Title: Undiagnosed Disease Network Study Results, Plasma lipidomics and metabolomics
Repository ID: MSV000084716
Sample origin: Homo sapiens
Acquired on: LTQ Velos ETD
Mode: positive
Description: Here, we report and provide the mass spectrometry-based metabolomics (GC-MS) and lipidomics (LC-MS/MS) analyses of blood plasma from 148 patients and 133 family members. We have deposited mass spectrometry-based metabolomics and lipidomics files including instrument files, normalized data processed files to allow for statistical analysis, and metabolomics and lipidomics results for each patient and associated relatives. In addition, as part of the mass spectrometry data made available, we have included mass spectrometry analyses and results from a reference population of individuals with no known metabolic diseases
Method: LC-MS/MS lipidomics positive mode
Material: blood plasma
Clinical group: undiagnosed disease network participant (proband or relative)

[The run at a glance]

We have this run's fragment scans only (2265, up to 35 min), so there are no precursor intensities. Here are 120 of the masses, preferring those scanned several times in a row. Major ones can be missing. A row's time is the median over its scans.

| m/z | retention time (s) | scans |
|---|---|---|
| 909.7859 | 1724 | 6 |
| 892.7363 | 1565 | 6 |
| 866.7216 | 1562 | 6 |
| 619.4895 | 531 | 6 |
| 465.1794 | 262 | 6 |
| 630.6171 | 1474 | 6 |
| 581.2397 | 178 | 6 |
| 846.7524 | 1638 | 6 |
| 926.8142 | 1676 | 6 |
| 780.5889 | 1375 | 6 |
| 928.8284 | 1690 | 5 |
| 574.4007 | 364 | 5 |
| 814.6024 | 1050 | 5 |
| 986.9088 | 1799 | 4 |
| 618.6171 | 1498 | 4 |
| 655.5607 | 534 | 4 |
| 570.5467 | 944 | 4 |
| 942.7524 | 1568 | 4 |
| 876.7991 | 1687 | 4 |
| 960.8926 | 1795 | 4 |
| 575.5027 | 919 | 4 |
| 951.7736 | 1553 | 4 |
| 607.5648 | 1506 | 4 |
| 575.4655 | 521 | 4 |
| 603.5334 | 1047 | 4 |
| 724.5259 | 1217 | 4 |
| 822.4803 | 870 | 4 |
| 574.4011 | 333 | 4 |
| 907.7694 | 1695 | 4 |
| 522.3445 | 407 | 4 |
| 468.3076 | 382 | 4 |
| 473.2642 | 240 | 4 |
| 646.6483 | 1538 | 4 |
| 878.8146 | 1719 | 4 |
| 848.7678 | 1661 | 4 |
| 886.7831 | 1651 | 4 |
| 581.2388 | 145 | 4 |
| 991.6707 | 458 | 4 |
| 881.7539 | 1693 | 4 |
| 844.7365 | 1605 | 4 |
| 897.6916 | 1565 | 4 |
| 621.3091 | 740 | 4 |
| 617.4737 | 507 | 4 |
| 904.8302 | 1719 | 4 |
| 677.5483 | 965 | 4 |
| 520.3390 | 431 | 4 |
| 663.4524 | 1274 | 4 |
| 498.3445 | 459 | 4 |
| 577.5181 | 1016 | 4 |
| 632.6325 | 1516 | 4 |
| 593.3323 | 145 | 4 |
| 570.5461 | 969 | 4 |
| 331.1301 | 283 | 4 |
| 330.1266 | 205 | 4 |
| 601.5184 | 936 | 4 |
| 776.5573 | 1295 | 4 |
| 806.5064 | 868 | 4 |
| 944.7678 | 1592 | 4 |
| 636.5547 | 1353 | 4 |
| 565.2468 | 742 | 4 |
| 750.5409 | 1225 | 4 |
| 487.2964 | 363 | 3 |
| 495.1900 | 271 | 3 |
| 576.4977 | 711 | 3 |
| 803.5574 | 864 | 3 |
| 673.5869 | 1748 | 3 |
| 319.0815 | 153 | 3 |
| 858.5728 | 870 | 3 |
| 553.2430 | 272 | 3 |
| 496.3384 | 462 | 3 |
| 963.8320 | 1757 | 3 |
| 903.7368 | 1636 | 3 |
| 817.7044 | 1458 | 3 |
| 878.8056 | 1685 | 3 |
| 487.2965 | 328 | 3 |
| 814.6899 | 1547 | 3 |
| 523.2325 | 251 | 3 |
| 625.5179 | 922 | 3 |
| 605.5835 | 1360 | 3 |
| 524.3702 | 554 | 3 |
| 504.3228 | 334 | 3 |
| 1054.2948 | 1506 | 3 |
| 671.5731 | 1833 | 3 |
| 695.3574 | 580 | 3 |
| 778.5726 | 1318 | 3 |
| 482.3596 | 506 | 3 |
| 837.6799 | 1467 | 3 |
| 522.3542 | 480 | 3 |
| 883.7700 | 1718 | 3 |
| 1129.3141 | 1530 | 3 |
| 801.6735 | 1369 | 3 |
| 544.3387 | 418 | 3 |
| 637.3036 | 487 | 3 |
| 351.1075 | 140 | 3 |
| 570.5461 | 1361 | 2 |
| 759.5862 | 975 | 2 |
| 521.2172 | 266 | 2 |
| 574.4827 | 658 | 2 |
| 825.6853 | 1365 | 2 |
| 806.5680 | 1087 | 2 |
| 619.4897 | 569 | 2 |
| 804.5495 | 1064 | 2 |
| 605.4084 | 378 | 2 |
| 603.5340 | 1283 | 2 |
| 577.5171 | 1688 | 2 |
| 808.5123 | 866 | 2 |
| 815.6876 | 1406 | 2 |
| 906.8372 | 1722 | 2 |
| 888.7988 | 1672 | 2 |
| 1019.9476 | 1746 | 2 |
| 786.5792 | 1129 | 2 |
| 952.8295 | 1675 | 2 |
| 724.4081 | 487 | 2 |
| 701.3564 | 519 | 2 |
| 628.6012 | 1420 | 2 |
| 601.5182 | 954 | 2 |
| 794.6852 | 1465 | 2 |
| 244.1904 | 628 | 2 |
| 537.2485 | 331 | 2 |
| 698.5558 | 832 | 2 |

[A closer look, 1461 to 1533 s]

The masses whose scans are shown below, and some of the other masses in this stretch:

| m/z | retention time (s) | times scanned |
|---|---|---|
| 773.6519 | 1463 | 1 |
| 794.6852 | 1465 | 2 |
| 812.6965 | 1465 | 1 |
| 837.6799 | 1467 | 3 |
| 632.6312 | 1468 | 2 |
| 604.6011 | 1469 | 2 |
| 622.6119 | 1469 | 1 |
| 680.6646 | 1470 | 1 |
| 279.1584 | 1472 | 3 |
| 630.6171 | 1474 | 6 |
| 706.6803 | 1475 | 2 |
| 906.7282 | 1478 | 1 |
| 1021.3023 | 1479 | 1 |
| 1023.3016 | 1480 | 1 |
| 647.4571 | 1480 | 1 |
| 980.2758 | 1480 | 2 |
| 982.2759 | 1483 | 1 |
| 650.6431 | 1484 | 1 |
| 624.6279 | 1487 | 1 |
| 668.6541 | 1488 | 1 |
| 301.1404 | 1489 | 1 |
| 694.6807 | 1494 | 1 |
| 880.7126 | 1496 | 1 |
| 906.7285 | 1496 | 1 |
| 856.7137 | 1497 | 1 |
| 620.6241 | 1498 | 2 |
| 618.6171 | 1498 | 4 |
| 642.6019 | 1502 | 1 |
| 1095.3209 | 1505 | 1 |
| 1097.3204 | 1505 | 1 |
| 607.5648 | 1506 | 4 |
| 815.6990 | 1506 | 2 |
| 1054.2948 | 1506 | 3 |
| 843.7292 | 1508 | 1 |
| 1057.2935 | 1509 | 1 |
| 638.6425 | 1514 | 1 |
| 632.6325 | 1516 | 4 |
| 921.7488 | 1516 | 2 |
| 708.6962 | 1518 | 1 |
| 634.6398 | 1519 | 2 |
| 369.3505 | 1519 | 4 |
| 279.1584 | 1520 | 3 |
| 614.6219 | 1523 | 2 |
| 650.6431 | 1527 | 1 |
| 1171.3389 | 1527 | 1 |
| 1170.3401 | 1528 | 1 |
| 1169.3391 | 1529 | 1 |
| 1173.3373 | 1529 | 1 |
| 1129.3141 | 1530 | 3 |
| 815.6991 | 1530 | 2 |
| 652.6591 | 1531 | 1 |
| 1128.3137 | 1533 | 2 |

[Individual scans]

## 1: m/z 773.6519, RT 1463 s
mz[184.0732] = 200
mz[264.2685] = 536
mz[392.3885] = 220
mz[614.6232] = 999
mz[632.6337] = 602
The ion is C44H90N2O6P+. (p = 1.00). Class: Organic phosphoric acids and derivatives.
Annotated peaks: 184.0732 C5H15NO4P+ | 264.2685 C18H34N+ | 392.3885 C26H50NO+ | 614.6232 C42H80NO+ | 632.6337 C42H82NO2+ (C2H8NO4P lost)

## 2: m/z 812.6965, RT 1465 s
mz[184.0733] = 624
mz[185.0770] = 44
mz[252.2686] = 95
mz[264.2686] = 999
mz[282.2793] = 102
HexCer 18:1;O2/24:0, C48H93NO8, [M+H]+; hexosylceramide by its class-specific fragments.
Annotated peaks: 252.2686 C17H34N+ | 264.2686 C18H34N+ | 282.2793 C18H36NO+

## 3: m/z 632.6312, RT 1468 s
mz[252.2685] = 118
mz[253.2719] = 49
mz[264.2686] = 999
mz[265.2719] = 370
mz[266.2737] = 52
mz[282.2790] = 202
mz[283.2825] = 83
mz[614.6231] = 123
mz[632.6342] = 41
The fragments point to ceramide: Cer 18:1;O2/24:0, C42H83NO3, [M+H-H2O]+. Double-bond positions are not determined.
Annotated peaks: 252.2685 C17H34N+ | 264.2686 C18H34N+ | 282.2790 C18H36NO+ | 614.6231 C42H80NO+ (H2O lost) | 632.6342 C42H82NO2+ (precursor)

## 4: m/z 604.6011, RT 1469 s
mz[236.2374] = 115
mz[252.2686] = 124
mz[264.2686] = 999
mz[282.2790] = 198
Level 3: Cer 18:1;O2/22:0 | C40H79NO3 | [M+H-H2O]+.
Annotated peaks: 236.2374 C16H30N+ | 252.2686 C17H34N+ | 264.2686 C18H34N+ | 282.2790 C18H36NO+

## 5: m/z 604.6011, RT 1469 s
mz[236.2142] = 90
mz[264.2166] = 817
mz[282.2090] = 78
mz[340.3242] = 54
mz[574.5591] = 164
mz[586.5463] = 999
Best ion formula, uncertain: C40H78NO2+. A better scan would help confirm this. Some main peaks are unassigned, so the spectrum may be mixed.

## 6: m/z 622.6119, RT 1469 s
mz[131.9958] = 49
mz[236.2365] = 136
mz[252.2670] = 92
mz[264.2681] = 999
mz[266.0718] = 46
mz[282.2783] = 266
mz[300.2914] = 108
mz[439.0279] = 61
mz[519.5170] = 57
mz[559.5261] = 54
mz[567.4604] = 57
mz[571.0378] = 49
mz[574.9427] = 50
ceramide; Cer 18:1;O2/22:0; C40H79NO3; [M+H]+.
Annotated peaks: 236.2365 C16H30N+ | 264.2681 C18H34N+ | 282.2783 C18H36NO+

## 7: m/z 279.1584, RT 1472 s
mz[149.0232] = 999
Likely formula C16H22O4 ([M+H]+, ion C16H23O4+). (p = 0.85).
Annotated peaks: 149.0232 C8H5O3+ (C8H18O lost)
Chance of each structure for C16H22O4 [M+H]+: 0.29 Diisobutyl phthalate, CC(C)COC(=O)c1ccccc1C(=O)OCC(C)C | 0.07 Dibutyl phthalate, CCCCOC(=O)c1ccccc1C(=O)OCCCC | 0.06 Octyl hydrogen phthalate, CCCCCCCCOC(=O)c1ccccc1C(=O)O | 0.58 none of these

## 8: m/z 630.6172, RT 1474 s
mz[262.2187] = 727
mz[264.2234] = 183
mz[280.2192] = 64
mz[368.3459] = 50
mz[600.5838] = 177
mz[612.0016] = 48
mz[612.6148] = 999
Best ion formula, uncertain: C42H80NO2+. A better scan would help confirm this.

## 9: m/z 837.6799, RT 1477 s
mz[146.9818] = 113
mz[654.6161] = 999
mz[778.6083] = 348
Probably SM 42:1;O2, C47H95N2O6P, as [M+Na]+. (p = 0.83).
Annotated peaks: 146.9818 C2H5NaO4P+ | 778.6083 C44H86NNaO6P+ (C3H9N lost)

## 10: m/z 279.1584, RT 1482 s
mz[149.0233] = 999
Likely formula C16H22O4 ([M+H]+, ion C16H23O4+). (p = 0.86).
Annotated peaks: 149.0233 C8H5O3+ (C8H18O lost)
Chance of each structure for C16H22O4 [M+H]+: 0.29 Diisobutyl phthalate, CC(C)COC(=O)c1ccccc1C(=O)OCC(C)C | 0.06 Dibutyl phthalate, CCCCOC(=O)c1ccccc1C(=O)OCCCC | 0.05 Octyl hydrogen phthalate, CCCCCCCCOC(=O)c1ccccc1C(=O)O | 0.05 MEHP, CCCCC(CC)COC(=O)c1ccccc1C(=O)O | 0.55 none of these

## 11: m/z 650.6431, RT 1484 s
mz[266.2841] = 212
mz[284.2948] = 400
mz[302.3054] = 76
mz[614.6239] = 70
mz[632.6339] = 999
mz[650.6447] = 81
The ion is C42H84NO3+. (p = 1.00).
Annotated peaks: 266.2841 C18H36N+ | 284.2948 C18H38NO+ | 302.3054 C18H40NO2+ | 614.6239 C42H80NO+ (2 H2O lost) | 632.6339 C42H82NO2+ (H2O lost) | 650.6447 C42H84NO3+ (precursor)

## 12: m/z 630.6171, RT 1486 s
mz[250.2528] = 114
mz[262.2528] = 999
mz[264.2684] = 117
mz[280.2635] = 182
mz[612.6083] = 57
A weak lead: Cer 42:2;O2, C42H81NO3, [M+H-H2O]+. (p = 0.65).
Annotated peaks: 250.2528 C17H32N+ | 262.2528 C18H32N+ | 264.2684 C18H34N+ | 280.2635 C18H34NO+ | 612.6083 C42H78NO+ (H2O lost)

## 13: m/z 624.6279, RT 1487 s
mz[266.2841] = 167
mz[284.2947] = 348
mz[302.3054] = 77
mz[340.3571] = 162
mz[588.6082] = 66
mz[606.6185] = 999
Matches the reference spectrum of Cer 40:0;O2: C40H81NO3, ion [M+H]+.
Annotated peaks: 266.2841 C18H36N+ | 284.2947 C18H38NO+ | 302.3054 C18H40NO2+ | 340.3571 C22H46NO+ | 588.6082 C40H78NO+ (2 H2O lost) | 606.6185 C40H80NO2+ (H2O lost)

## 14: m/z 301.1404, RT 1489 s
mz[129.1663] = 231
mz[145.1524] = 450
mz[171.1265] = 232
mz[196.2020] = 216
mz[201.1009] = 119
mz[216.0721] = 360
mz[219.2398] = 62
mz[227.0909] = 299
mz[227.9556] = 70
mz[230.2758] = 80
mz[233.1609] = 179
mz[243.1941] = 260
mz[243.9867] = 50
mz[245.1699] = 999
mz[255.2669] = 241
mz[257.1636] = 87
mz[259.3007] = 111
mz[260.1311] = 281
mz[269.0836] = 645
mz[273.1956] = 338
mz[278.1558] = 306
Best ion formula, uncertain: C16H22NaO4+. A better scan would help confirm this. Some main peaks are unassigned, so the spectrum may be mixed.

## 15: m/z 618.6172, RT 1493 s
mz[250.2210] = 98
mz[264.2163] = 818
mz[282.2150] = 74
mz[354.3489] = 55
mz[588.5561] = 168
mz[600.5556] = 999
The ion is C41H80NO2+. A better scan would help confirm this. Some main peaks are unassigned, so the spectrum may be mixed.

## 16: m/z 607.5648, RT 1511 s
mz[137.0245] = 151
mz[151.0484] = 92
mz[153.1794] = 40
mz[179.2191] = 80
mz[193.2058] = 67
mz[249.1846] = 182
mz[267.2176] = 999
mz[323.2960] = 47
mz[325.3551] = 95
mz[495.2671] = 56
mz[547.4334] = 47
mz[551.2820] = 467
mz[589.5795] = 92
Best ion formula, uncertain: C39H75O4+. A better scan would help confirm this.

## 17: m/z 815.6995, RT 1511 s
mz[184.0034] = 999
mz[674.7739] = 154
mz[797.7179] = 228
Best ion formula, uncertain: C47H96N2O6P+.

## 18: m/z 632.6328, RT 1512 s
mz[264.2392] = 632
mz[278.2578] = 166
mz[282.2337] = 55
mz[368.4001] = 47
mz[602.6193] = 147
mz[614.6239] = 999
A weak lead: Cer 42:1;O2, C42H83NO3, [M+H-H2O]+. A better scan would help confirm this. (p = 0.57).
Annotated peaks: 614.6239 C42H80NO+ (H2O lost)

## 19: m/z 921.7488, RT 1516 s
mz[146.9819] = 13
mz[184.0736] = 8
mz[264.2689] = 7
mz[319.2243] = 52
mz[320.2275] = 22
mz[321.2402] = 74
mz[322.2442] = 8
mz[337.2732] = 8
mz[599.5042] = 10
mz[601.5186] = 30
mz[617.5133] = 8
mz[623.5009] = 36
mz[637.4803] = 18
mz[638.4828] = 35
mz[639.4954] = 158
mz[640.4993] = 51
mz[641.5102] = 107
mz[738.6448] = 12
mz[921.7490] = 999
Best ion formula, uncertain: C57H102NaO7+.
Annotated peaks: 319.2243 C18H32NaO3+ | 321.2402 C18H34NaO3+ | 337.2732 C21H37O3+ | 599.5042 C39H67O4+ | 637.4803 C39H66NaO5+ | 641.5102 C39H70NaO5+ | 921.7490 C57H102NaO7+ (precursor)

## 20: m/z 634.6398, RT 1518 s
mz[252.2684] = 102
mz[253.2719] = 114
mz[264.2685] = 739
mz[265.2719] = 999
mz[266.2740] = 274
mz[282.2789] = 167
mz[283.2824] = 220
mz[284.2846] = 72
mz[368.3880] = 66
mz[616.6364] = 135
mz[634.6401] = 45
Best ion formula, uncertain: C42H82NO2+. What was isolated is the M+2 isotope of that ion.

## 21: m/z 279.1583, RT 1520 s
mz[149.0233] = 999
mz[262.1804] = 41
Likely formula C16H22O4 ([M+H]+, ion C16H23O4+). (p = 0.96).
Annotated peaks: 149.0233 C8H5O3+ (C8H18O lost)

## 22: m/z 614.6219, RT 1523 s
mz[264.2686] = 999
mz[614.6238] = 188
A weak lead: Cer 42:1;O2, C42H83NO3, [M+H-2H2O]+. (p = 0.59).
Annotated peaks: 264.2686 C18H34N+ | 614.6238 C42H80NO+ (precursor)

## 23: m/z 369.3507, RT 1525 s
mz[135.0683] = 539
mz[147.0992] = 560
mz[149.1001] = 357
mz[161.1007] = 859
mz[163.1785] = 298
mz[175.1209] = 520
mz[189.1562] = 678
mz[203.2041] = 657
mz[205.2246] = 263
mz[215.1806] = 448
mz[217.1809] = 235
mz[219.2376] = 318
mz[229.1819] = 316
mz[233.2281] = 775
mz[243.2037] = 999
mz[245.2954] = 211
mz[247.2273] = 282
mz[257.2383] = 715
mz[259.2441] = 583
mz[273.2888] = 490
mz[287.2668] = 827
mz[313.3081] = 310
Best ion formula, uncertain: C27H45+. A better scan would help confirm this. Some main peaks are unassigned, so the spectrum may be mixed.

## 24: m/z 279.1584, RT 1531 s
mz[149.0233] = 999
Likely formula C16H22O4 ([M+H]+, ion C16H23O4+). (p = 0.77).
Annotated peaks: 149.0233 C8H5O3+ (C8H18O lost)
Chance of each structure for C16H22O4 [M+H]+: 0.27 Dibutyl phthalate, CCCCOC(=O)c1ccccc1C(=O)OCCCC | 0.06 Diisobutyl phthalate, CC(C)COC(=O)c1ccccc1C(=O)OCC(C)C | 0.05 Octyl hydrogen phthalate, CCCCCCCCOC(=O)c1ccccc1C(=O)O | 0.62 none of these

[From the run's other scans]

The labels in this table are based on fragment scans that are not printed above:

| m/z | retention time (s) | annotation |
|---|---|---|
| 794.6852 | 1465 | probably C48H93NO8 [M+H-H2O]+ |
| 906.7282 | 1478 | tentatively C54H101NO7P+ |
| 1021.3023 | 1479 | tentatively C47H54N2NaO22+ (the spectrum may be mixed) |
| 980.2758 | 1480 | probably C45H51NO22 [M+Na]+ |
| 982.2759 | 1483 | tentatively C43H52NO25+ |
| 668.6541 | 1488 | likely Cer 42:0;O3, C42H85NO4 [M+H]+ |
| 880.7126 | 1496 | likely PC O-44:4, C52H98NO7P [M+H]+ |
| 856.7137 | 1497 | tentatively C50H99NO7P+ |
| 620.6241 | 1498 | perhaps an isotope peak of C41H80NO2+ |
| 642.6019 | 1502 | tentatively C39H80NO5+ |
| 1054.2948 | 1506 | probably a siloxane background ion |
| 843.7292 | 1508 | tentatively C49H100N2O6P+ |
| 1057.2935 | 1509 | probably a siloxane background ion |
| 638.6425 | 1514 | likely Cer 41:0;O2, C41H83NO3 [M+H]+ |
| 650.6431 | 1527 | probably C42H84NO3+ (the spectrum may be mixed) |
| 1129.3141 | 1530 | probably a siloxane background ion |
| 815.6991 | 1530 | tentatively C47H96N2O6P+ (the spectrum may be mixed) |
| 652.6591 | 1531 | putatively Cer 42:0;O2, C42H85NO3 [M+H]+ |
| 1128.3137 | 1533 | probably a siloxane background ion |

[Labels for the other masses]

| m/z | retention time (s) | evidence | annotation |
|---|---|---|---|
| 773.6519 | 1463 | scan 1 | C44H90N2O6P+ |
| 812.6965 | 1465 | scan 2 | HexCer 18:1;O2/24:0, C48H93NO8 [M+H]+ |
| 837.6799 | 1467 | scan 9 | likely SM 42:1;O2, C47H95N2O6P [M+Na]+ |
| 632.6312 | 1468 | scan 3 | Cer 18:1;O2/24:0, C42H83NO3 [M+H-H2O]+ |
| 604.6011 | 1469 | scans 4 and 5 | Cer 18:1;O2/22:0, C40H79NO3 [M+H-H2O]+ |
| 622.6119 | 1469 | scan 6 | Cer 18:1;O2/22:0, C40H79NO3 [M+H]+ |
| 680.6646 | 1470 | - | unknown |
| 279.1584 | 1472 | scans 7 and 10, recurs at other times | probably C16H22O4 [M+H]+ (perhaps background, or a peak's tail) |
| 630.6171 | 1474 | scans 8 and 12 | tentatively Cer 42:2;O2, C42H81NO3 [M+H-H2O]+ |
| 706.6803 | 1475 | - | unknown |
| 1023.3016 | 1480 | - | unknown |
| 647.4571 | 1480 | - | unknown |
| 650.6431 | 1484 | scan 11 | C42H84NO3+ |
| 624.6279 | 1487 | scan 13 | putatively Cer 40:0;O2, C40H81NO3 [M+H]+ |
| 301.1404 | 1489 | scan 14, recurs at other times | tentatively C16H22NaO4+ (the spectrum may be mixed) (perhaps background, or a peak's tail) |
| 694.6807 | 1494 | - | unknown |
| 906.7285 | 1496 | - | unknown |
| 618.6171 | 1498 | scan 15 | probably C41H80NO2+ (the spectrum may be mixed) |
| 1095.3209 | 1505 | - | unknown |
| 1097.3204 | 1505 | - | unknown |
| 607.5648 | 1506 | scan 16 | tentatively C39H75O4+ |
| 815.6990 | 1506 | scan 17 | tentatively C47H96N2O6P+ |
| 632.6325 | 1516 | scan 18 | tentatively Cer 42:1;O2, C42H83NO3 [M+H-H2O]+ |
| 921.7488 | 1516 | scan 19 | tentatively C57H102NaO7+ |
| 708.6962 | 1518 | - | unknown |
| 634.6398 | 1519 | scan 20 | perhaps an isotope peak of C42H82NO2+ |
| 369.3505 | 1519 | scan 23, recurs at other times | tentatively C27H45+ (the spectrum may be mixed) (perhaps background, or a peak's tail) |
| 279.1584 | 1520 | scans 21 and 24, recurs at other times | probably C16H22O4 [M+H]+ (perhaps background, or a peak's tail) |
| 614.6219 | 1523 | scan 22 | tentatively Cer 42:1;O2, C42H83NO3 [M+H-2H2O]+ |
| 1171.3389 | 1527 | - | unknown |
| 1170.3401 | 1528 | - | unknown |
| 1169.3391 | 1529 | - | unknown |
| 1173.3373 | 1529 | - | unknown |